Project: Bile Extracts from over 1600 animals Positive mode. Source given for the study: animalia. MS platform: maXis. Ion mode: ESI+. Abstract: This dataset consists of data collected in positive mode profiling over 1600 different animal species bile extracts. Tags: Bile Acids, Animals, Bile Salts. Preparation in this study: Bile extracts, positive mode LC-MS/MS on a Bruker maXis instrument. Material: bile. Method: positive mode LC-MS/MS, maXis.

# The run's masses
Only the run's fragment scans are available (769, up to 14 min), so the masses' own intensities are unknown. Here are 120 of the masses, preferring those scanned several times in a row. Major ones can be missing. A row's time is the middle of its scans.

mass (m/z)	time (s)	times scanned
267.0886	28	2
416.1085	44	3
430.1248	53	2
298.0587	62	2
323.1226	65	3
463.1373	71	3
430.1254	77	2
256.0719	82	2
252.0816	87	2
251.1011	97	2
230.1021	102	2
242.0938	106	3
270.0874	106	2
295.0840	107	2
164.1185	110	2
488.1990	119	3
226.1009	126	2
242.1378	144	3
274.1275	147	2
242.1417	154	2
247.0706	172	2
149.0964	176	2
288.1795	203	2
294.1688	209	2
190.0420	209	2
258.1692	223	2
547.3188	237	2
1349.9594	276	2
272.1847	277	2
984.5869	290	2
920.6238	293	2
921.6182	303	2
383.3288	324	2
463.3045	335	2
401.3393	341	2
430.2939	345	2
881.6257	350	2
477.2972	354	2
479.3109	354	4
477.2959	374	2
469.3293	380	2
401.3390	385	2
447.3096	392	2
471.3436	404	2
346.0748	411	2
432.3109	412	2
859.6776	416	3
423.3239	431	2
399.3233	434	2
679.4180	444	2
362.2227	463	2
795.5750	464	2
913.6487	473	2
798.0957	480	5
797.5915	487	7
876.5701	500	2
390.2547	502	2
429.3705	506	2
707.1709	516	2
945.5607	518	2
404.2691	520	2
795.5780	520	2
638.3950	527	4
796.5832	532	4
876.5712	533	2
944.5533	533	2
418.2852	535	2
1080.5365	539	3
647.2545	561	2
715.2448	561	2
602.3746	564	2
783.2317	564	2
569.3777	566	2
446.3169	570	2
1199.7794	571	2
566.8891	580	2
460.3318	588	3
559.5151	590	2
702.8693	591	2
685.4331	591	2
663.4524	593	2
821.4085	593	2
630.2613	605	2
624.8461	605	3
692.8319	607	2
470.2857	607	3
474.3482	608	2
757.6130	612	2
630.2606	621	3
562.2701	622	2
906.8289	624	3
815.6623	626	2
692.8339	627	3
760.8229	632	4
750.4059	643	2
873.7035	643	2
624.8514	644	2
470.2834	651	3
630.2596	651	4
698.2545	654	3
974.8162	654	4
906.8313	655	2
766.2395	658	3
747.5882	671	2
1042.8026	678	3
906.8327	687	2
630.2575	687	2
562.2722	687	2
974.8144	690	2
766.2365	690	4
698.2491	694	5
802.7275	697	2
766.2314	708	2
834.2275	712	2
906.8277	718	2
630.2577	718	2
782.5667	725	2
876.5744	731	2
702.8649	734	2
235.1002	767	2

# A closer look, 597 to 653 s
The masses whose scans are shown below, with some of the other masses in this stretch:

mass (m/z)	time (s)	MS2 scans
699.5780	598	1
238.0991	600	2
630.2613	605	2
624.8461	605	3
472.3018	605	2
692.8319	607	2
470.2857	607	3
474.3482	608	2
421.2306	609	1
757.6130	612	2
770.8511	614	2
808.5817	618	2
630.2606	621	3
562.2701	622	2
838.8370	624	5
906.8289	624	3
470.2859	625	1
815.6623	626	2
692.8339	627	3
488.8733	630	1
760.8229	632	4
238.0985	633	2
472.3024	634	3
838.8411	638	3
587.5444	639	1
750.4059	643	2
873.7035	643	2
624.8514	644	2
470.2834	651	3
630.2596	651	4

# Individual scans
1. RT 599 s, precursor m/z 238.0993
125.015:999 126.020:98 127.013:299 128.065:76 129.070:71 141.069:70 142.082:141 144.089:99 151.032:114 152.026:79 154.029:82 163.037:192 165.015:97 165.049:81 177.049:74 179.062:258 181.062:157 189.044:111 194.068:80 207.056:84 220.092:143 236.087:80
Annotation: Composition C13H17ClNO+; not identified further. Class: Benzene and substituted derivatives. This scan alone may not settle the call.
Peaks: m/z 125.015 C7H6Cl+ | m/z 129.070 C10H9+ | m/z 141.069 C11H9+ | m/z 151.032 C9H8Cl+ loss of C4H9NO | m/z 152.026 C8H7ClN+ loss of C5H10O | m/z 179.062 C11H12Cl+ loss of C2H5NO | m/z 207.056 C12H12ClO+ loss of CH5N

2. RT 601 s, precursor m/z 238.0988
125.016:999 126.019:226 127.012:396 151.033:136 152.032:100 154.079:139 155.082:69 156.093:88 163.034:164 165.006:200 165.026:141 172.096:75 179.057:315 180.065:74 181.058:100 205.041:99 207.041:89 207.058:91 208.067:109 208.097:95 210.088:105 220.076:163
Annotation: Composition C13H17ClNO+; not identified further. Much of the strong signal is not assigned to this ion.

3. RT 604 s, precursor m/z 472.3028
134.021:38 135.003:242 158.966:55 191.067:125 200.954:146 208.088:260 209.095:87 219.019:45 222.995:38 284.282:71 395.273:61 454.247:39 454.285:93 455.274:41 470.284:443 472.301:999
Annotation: Best ion formula, uncertain: C26H43NNaO5+. This scan alone may not settle the call.

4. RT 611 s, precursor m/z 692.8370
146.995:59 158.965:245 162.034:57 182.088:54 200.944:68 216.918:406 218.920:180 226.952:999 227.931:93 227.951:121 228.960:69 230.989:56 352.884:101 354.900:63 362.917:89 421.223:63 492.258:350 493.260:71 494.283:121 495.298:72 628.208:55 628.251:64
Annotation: Reads as inorganic or metal-containing ion. This scan alone may not settle the call.

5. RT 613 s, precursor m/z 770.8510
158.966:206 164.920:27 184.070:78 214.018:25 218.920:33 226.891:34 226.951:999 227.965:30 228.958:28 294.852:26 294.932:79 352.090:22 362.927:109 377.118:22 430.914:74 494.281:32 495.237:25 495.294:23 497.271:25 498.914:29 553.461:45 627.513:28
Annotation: Reads as salt cluster ion.

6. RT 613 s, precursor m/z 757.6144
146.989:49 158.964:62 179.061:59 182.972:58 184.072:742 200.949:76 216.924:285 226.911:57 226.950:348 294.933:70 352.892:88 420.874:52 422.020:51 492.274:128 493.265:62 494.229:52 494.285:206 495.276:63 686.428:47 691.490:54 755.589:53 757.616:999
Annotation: Best ion formula, uncertain: C43H86N2O6P+.

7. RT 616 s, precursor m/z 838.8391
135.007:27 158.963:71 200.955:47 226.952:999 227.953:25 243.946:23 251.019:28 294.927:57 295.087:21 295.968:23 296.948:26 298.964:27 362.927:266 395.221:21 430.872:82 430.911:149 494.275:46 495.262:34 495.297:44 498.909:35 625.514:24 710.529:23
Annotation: Reads as salt cluster ion.

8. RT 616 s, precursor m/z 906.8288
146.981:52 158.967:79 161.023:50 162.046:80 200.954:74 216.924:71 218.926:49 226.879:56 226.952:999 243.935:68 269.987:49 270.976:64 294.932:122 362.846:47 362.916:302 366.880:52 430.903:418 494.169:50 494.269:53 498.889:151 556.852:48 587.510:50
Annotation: Reads as salt cluster ion. This scan alone may not settle the call.

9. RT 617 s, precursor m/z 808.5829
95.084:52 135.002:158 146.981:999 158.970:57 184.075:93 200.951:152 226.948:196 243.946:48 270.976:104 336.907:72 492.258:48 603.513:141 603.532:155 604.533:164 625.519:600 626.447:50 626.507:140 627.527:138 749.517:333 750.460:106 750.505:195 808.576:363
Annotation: Tentatively the lipid PC 36:2 (C44H84NO8P, [M+Na]+).
Peaks: m/z 146.981 C2H5NaO4P+ | m/z 626.447 C33H66NNaO6P+ | m/z 749.517 C41H75NaO8P+ loss of C3H9N | m/z 750.505 C40H74NNaO8P+ loss of C4H10 | m/z 808.576 C44H84NNaO8P+ (precursor)

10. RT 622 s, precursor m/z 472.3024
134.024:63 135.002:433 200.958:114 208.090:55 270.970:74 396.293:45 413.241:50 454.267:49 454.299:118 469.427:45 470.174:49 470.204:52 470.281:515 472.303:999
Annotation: Composition C26H43NNaO5+; not identified further. This scan alone may not settle the call.

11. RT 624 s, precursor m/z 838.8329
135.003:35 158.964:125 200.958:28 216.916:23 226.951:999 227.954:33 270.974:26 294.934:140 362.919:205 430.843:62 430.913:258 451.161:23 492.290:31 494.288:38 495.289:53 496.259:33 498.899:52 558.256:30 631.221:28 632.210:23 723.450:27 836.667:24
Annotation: Reads as salt cluster ion.

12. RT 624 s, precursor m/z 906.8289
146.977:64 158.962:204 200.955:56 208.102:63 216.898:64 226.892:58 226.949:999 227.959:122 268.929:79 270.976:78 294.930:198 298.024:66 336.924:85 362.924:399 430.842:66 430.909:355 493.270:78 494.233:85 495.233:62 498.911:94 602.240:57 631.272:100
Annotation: Reads as salt cluster ion. This scan alone may not settle the call.

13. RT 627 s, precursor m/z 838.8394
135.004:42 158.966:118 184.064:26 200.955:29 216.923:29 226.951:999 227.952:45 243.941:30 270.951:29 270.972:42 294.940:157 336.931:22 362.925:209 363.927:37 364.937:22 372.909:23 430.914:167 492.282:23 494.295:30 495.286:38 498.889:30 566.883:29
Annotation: Reads as salt cluster ion.

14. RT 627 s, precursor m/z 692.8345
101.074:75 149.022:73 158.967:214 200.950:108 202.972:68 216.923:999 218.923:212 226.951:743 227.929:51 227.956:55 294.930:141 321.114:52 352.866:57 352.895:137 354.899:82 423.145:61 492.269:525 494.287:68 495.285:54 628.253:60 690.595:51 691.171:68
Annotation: Reads as inorganic or metal-containing ion.

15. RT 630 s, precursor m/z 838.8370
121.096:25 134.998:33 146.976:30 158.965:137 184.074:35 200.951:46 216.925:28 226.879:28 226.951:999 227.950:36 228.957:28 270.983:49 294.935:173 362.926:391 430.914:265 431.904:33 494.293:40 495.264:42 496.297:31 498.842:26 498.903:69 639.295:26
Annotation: Reads as salt cluster ion.

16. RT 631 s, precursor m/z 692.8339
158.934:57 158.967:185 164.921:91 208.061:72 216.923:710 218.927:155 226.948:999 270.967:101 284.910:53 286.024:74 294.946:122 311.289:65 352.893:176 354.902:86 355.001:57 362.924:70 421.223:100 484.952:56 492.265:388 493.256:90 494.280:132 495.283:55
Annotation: Reads as inorganic or metal-containing ion. This scan alone may not settle the call.

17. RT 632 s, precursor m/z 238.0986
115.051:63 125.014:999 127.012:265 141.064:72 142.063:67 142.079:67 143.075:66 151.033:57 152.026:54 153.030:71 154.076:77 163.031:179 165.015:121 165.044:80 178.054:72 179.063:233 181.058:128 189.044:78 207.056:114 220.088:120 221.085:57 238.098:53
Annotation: Precursor loses H2O to 220.088, CH5N to 207.056. Formula: undetermined. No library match.

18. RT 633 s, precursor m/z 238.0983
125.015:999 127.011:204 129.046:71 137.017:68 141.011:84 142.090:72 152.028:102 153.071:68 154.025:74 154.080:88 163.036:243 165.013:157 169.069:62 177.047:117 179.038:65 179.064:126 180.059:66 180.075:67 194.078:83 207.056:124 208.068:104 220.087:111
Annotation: Precursor loses H2O to 220.087, CH5N to 207.056. Formula candidates: C11H16N3OS+ 0.09. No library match.

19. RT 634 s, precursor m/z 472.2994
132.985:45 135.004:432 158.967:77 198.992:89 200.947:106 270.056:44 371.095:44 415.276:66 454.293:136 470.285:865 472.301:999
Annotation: Best ion formula, uncertain: C26H43NNaO5+. This scan alone may not settle the call.

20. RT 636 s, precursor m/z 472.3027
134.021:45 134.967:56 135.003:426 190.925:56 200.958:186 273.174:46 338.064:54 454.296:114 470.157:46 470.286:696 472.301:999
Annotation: Best ion formula, uncertain: C26H43NNaO5+. This scan alone may not settle the call.

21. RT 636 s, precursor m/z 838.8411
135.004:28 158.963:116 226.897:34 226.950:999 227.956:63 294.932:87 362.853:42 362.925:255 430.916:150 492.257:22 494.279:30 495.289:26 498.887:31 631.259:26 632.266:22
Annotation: Reads as salt cluster ion.

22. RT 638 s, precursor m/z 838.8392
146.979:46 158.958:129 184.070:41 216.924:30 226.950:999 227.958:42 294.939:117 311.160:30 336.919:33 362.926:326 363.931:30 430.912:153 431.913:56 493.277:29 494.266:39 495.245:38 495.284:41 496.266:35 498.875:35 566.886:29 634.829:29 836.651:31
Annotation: Reads as salt cluster ion.

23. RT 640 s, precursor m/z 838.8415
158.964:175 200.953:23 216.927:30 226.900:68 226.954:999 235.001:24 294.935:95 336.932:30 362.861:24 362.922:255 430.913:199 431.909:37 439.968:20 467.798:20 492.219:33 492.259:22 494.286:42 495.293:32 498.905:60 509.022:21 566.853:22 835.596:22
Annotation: Reads as salt cluster ion.

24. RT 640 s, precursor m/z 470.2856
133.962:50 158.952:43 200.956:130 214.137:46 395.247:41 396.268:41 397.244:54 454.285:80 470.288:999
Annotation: Best ion formula, uncertain: C26H41NNaO5+. Another ion of the same compound would help confirm this.

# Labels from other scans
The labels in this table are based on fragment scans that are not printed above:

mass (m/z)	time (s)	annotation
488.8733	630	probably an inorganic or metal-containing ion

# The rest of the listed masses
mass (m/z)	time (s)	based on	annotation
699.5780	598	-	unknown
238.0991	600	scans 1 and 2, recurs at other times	probably C13H17ClNO+ (perhaps background, or a peak's tail)
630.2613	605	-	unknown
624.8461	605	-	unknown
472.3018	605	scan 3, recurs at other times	tentatively C26H43NNaO5+ (perhaps background, or a peak's tail)
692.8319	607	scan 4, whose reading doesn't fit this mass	unknown
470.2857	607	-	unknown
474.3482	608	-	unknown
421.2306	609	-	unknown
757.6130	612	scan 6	tentatively C43H86N2O6P+
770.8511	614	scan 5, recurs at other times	probably a salt cluster ion (perhaps background, or a peak's tail)
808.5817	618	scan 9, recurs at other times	tentatively PC 36:2, C44H84NO8P [M+Na]+ (perhaps background, or a peak's tail)
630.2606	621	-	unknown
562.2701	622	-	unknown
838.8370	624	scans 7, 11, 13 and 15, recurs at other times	probably a salt cluster ion (perhaps background, or a peak's tail)
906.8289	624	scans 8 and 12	probably a salt cluster ion
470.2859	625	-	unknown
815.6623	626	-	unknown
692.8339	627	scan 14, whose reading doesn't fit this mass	unknown
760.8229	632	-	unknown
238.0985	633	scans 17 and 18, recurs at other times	unknown (perhaps background, or a peak's tail)
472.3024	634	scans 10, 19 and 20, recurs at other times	probably C26H43NNaO5+ (perhaps background, or a peak's tail)
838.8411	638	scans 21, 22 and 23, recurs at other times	probably a salt cluster ion (perhaps background, or a peak's tail)
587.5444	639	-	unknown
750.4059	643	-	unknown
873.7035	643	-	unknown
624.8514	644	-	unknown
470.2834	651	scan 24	tentatively C26H41NNaO5+
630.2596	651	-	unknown